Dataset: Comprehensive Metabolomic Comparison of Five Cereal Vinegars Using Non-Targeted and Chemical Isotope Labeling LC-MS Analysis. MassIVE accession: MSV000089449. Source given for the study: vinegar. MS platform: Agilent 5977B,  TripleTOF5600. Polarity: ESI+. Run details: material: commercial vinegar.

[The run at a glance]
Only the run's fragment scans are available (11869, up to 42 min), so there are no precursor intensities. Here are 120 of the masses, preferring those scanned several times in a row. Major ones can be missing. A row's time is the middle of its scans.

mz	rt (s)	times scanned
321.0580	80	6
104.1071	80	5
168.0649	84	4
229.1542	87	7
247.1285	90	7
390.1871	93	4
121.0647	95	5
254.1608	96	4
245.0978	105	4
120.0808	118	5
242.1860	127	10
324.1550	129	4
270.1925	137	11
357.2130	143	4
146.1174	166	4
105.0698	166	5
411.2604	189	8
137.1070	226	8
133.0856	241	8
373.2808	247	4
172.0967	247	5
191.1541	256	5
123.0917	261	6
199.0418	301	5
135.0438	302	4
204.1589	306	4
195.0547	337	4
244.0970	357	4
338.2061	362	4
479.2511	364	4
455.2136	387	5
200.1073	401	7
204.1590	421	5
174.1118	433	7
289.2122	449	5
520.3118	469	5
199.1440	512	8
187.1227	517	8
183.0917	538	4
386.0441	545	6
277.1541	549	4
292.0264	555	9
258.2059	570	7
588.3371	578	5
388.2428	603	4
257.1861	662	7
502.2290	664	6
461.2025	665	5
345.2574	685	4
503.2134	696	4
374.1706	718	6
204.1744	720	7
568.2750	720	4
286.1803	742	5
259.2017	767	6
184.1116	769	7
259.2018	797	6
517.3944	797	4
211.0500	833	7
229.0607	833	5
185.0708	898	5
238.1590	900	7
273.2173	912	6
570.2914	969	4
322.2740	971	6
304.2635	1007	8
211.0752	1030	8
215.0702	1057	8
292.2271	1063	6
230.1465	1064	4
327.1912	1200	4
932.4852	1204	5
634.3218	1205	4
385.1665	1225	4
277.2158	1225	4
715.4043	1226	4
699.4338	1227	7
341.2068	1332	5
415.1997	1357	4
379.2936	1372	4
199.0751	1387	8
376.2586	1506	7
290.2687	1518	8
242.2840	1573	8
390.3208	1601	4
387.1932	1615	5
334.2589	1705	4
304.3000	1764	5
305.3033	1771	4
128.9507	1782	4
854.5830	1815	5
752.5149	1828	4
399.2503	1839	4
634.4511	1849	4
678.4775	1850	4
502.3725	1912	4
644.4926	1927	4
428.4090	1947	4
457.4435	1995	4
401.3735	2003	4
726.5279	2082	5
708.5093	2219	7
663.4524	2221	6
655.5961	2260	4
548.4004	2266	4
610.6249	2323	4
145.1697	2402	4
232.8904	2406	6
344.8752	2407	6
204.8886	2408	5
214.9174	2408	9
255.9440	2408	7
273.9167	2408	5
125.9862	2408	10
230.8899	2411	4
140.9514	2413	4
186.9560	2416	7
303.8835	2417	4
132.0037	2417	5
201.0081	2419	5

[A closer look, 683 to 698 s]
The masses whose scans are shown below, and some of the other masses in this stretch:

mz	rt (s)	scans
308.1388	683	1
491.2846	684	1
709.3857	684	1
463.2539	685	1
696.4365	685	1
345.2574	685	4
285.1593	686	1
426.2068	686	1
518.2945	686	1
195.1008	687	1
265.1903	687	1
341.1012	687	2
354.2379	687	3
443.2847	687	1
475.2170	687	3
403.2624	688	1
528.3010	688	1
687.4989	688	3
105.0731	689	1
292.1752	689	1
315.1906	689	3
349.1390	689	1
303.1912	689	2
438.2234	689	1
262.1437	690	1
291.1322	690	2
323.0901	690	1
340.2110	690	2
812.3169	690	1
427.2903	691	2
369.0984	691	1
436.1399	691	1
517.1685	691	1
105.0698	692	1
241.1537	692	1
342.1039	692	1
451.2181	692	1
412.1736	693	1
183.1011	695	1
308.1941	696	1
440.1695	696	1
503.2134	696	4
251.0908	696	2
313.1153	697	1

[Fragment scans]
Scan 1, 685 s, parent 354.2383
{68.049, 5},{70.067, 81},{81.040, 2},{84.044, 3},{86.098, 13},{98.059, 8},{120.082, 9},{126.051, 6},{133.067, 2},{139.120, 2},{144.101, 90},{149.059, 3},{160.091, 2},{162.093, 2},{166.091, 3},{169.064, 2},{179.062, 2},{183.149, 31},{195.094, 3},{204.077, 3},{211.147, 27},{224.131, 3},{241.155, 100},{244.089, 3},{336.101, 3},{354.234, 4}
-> Likely formula C18H31N3O4 ([M+H]+, ion C18H32N3O4+).
Peaks:
  68.049 = C4H6N+
  98.059 = C5H8NO+
  120.082 = C8H10N+
  144.101 = C7H14NO2+
  183.149 = C10H19N2O+
  211.147 = C16H19+
  241.155 = C12H21N2O3+

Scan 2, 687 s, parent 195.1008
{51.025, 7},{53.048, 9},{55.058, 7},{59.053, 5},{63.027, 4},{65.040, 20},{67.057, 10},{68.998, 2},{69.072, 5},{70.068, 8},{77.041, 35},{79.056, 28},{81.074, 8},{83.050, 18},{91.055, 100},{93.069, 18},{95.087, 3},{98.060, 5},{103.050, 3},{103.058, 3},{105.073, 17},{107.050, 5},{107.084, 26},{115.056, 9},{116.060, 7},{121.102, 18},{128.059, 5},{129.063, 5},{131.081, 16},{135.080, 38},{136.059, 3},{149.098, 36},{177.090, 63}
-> Tentative composition C11H15O3+. The call may need more than this one scan.
Peaks:
  83.050 = C5H7O+
  91.055 = C7H7+
  93.069 = C7H9+
  107.050 = C7H7O+ loss of C4H8O2
  121.102 = C9H13+ loss of C2H2O3
  135.080 = C9H11O+ loss of C2H4O2
  177.090 = C11H13O2+ loss of H2O

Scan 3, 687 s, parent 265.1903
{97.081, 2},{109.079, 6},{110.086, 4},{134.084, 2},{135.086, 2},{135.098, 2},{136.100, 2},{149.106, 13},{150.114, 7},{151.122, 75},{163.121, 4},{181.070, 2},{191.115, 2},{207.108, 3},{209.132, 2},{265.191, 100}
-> Ranked ion formulas (unconfirmed): C15H25N2O2+, score 0.31.

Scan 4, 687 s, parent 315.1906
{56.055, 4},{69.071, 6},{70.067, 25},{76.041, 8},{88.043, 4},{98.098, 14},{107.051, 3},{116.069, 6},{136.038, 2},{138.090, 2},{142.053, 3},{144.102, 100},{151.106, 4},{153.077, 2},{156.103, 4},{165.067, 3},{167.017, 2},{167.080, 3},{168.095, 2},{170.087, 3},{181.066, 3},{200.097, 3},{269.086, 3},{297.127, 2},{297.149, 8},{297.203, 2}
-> Likely formula C15H26N2O5 ([M+H]+, ion C15H27N2O5+). Class: Carboxylic acids and derivatives.
Peaks:
  98.098 = C6H12N+
  116.069 = C5H10NO2+
  144.102 = C7H14NO2+

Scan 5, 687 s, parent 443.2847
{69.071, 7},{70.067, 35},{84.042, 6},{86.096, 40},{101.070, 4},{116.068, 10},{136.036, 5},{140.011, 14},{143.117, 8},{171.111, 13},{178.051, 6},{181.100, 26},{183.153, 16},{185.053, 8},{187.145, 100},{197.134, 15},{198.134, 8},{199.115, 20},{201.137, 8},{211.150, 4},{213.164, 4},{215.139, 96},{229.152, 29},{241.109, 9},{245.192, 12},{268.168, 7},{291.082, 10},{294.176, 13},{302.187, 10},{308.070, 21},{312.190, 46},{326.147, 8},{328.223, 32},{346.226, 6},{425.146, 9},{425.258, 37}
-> Likely formula C21H38N4O6 ([M+H]+, ion C21H39N4O6+). This scan alone may not settle the call.
Peaks:
  86.096 = C5H12N+
  101.070 = C4H9N2O+
  178.051 = C9H8NO3+
  181.100 = C14H13+
  187.145 = C9H19N2O2+
  197.134 = C15H17+
  211.150 = C16H19+
  213.164 = C16H21+
  215.139 = C10H19N2O3+
  241.109 = C13H13N4O+
  245.192 = C17H25O+
  312.190 = C15H26N3O4+
  328.223 = C16H30N3O4+

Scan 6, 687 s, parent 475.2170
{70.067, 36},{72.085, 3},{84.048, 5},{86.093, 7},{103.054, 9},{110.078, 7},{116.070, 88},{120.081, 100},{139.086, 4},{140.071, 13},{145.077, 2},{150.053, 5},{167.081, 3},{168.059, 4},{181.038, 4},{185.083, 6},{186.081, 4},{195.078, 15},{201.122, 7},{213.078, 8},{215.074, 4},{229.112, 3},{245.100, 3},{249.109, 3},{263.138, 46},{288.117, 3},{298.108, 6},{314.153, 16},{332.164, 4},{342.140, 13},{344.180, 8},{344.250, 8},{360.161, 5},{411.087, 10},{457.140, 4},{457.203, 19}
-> Likely formula C23H30N4O7 ([M+H]+, ion C23H31N4O7+).
Peaks:
  103.054 = C8H7+
  116.070 = C5H10NO2+
  120.081 = C8H10N+
  139.086 = C7H11N2O+
  140.071 = C7H10NO2+
  185.083 = C10H9N4+
  195.078 = C9H11N2O3+
  201.122 = C9H17N2O3+
  213.078 = C11H9N4O+
  263.138 = C14H19N2O3+
  298.108 = C17H16NO4+
  314.153 = C22H20NO+
  344.180 = C15H26N3O6+
Ranked candidates for C23H32N4O8 [M+H-H2O]+:
  0.13 CC(O)C(NC(=O)C(N)CCC(=O)O)C(=O)NC(Cc1ccccc1)C(=O)N1CCCC1C(=O)O (in silico)
  0.87 something else

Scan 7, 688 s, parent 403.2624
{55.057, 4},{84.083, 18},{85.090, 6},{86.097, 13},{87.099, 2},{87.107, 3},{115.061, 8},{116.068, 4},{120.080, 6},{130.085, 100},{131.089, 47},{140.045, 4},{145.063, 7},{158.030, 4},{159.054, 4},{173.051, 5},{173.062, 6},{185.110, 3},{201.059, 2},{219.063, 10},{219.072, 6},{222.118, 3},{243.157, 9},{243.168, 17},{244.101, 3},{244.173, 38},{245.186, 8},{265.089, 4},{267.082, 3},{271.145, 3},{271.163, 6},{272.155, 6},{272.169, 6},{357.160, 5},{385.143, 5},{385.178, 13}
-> The ion is C19H36N3O6+. What was isolated is the M+1 isotope of that ion.

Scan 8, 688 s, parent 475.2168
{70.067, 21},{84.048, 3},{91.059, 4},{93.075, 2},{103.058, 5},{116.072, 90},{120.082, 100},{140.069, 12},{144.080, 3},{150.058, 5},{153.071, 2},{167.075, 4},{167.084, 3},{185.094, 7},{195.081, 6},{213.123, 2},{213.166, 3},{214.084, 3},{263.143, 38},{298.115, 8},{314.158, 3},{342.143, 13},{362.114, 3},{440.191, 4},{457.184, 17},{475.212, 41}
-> Likely formula C23H30N4O7 ([M+H]+, ion C23H31N4O7+).
Peaks:
  120.082 = C8H10N+
  195.081 = C14H11O+
  263.143 = C19H19O+
  342.143 = C18H20N3O4+
Ranked candidates for C23H32N4O8 [M+H-H2O]+:
  0.13 CC(O)C(NC(=O)C(N)CCC(=O)O)C(=O)NC(Cc1ccccc1)C(=O)N1CCCC1C(=O)O (in silico)
  0.87 something else

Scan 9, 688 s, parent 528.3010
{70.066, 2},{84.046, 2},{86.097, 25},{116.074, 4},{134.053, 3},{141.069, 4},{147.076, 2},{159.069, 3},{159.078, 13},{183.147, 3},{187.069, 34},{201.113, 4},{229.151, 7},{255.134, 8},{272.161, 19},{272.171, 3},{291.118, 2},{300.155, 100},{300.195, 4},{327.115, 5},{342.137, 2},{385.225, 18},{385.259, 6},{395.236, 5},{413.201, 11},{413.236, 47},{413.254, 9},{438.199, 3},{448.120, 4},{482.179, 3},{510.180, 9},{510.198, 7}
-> Tentative composition C24H42N5O8+.
Peaks:
  86.097 = C5H12N+
  159.078 = C6H11N2O3+
  255.134 = C12H19N2O4+
  272.161 = C12H22N3O4+
  300.155 = C13H22N3O5+
  300.195 = C19H26NO2+
  395.236 = C17H35N2O8+
  413.201 = C18H29N4O7+
Ranked candidates for C24H41N5O8 [M+H]+:
  0.05 CC(C)CC(NC(=O)C(CCCCNC(=O)CCC(=O)O)NC(=O)C(C)N)C(=O)N1CCCC1C(=O)O (in silico)
  0.05 CCC(C)C(N)C(=O)NCC(=O)NC(CCC(=O)O)C(=O)NC(CC(C)C)C(=O)N1CCCC1C(=O)O (in silico)
  0.90 something else

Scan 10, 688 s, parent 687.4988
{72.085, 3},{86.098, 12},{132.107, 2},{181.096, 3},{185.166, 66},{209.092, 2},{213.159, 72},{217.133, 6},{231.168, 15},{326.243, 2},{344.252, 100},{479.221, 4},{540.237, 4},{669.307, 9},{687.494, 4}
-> The ion is C34H67N6O8+. Class: Polypeptides.
Peaks:
  185.166 = C10H21N2O+
  213.159 = C11H21N2O2+
  217.133 = C13H17N2O+
  687.494 = C34H67N6O8+ precursor

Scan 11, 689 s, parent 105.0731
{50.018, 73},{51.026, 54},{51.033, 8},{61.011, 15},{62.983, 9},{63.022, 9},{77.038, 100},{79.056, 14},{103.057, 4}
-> Likely formula C5H12S ([M+H]+, ion C5H13S+). Much of the strong signal is not assigned to this ion.

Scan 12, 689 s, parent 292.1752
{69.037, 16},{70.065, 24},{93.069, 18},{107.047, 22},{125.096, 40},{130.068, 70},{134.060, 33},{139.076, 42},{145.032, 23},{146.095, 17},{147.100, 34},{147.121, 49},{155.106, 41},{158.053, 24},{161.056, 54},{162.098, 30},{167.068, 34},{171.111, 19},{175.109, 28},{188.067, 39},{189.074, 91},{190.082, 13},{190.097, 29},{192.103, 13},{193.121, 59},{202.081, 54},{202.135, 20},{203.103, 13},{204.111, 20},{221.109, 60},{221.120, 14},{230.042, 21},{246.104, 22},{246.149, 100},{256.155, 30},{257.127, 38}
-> Precursor loses 2 H2O to 256.155. Low-mass fragments fit 70.065 C4H8N+.

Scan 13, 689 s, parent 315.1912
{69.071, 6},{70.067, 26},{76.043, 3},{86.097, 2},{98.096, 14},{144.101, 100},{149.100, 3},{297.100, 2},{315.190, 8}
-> Likely formula C15H26N2O5 ([M+H]+, ion C15H27N2O5+). Class: Carboxylic acids and derivatives.
Peaks:
  98.096 = C6H12N+
  144.101 = C7H14NO2+
  315.190 = C15H27N2O5+ precursor

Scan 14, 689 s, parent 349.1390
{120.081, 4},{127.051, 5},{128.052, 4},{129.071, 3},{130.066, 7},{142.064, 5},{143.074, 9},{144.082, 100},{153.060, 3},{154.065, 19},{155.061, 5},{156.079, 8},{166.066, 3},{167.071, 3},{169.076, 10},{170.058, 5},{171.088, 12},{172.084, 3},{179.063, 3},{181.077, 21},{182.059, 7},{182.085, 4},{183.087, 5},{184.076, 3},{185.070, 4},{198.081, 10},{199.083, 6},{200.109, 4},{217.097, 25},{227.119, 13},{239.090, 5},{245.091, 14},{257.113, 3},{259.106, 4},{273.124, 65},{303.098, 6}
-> Precursor loses C5H8O4 to 217.097. Ranked ion formulas (unconfirmed): C17H21N2O6+, score 0.63. If right, neutral C17H20N2O6, [M+H]+. If C17H21N2O6+: fragments: 303.098 C15H15N2O5+, 273.124 C15H17N2O3+, 245.091 C13H13N2O3+, 239.090 C12H15O5+, 227.119 C14H15N2O+, 217.097 C12H13N2O2+, 183.087 C6H15O6+, 182.059 C12H8NO+, 181.077 C12H9N2+, 169.076 C11H9N2+, 155.061 C10H7N2+, 154.065 C11H8N+, 144.082 C10H10N+, 130.066 C9H8N+, 127.051 C5H7N2O2+, 120.081 C8H10N+.

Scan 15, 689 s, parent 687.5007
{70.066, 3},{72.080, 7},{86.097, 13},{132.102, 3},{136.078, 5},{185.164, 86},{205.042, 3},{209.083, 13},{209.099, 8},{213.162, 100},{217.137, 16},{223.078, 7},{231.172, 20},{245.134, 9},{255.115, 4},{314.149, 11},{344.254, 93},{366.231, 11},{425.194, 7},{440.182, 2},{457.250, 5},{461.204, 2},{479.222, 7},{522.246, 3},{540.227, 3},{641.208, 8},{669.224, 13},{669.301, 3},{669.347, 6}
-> The ion is C34H67N6O8+. Class: Polypeptides.
Peaks:
  72.080 = C4H10N+
  86.097 = C5H12N+
  231.172 = C11H23N2O3+
  344.254 = C17H34N3O4+

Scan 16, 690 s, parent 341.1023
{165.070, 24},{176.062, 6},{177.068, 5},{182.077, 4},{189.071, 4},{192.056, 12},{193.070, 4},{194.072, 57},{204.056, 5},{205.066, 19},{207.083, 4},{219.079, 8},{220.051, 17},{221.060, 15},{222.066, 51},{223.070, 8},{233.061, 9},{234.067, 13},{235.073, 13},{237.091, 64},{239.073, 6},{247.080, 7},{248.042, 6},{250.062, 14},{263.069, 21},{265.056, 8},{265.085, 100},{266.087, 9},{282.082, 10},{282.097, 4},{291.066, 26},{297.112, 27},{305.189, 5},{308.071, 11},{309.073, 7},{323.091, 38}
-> Likely formula C19H16O6 ([M+H]+, ion C19H17O6+).
Peaks:
  165.070 = C13H9+
  189.071 = C15H9+
  205.066 = C15H9O+
  221.060 = C15H9O2+
  233.061 = C16H9O2+
  237.091 = C16H13O2+
  263.069 = C17H11O3+ loss of C2H6O3
  265.085 = C17H13O3+ loss of C2H4O3
  291.066 = C18H11O4+
  297.112 = C18H17O4+ loss of CO2
  323.091 = C19H15O5+ loss of H2O

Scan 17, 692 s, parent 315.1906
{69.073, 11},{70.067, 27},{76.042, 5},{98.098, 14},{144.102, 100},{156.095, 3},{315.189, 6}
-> Likely formula C15H26N2O5 ([M+H]+, ion C15H27N2O5+). Class: Carboxylic acids and derivatives.
Peaks:
  144.102 = C7H14NO2+
  315.189 = C15H27N2O5+ precursor

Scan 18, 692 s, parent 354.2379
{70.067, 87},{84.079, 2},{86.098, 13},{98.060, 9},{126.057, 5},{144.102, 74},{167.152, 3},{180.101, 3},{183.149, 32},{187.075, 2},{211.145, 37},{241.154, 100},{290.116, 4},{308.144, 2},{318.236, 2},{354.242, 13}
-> Likely formula C18H31N3O4 ([M+H]+, ion C18H32N3O4+).
Peaks:
  86.098 = C5H12N+
  98.060 = C5H8NO+
  144.102 = C7H14NO2+
  183.149 = C10H19N2O+
  211.145 = C11H19N2O2+
  241.154 = C12H21N2O3+
  354.242 = C18H32N3O4+ precursor

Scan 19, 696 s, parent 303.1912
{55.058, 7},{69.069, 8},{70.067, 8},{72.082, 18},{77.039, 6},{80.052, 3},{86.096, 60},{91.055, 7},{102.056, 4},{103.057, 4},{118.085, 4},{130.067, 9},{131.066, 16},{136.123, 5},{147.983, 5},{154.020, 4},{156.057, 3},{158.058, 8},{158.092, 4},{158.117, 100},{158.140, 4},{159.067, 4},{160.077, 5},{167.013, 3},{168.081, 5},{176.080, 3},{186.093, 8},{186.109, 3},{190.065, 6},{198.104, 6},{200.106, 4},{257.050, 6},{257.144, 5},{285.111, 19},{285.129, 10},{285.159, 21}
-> Tentative composition C14H27N2O5+. Class: Carboxylic acids and derivatives.
Peaks:
  69.069 = C5H9+
  72.082 = C4H10N+
  77.039 = C6H5+
  86.096 = C5H12N+
  91.055 = C7H7+
  102.056 = C4H8NO2+
  118.085 = C5H12NO2+
  158.117 = C8H16NO2+
  186.093 = C12H12NO+
  200.106 = C13H14NO+

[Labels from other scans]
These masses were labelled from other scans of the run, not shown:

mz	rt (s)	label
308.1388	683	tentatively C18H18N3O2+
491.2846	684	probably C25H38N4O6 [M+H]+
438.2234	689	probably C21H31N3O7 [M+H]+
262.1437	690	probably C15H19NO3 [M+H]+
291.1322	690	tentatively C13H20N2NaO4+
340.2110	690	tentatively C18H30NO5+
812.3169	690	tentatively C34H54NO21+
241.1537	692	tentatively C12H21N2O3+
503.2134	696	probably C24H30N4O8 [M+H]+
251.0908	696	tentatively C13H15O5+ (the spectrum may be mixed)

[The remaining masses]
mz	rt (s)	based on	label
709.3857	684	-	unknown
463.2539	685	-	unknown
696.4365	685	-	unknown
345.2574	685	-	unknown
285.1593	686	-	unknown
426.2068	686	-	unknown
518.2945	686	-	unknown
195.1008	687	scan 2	tentatively C11H15O3+
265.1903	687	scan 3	unknown
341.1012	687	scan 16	probably C19H16O6 [M+H]+
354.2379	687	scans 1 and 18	probably C18H31N3O4 [M+H]+
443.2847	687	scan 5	probably C21H38N4O6 [M+H]+
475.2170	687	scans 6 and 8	probably C23H30N4O7 [M+H]+
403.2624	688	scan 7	perhaps an isotope peak of C19H36N3O6+
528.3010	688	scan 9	tentatively C24H42N5O8+
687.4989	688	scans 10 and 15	C34H67N6O8+
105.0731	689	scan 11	probably C5H12S [M+H]+ (the spectrum may be mixed)
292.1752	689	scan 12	unknown
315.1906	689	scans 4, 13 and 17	probably C15H26N2O5 [M+H]+
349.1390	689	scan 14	unknown
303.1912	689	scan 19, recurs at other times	tentatively C14H27N2O5+ (perhaps background, or a peak's tail)
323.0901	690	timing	probably [M+H-H2O]+ of the molecule that gives 341.1012 (C19H16O6)
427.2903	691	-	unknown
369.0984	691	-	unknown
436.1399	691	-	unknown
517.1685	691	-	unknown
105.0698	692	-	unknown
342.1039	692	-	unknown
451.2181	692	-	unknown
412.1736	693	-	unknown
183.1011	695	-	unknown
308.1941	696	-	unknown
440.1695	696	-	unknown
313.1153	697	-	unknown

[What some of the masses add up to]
- At 687 s, 2 masses probably come from one molecule, C19H16O6: 341.1012 [M+H]+ and 323.0901 [M+H-H2O]+.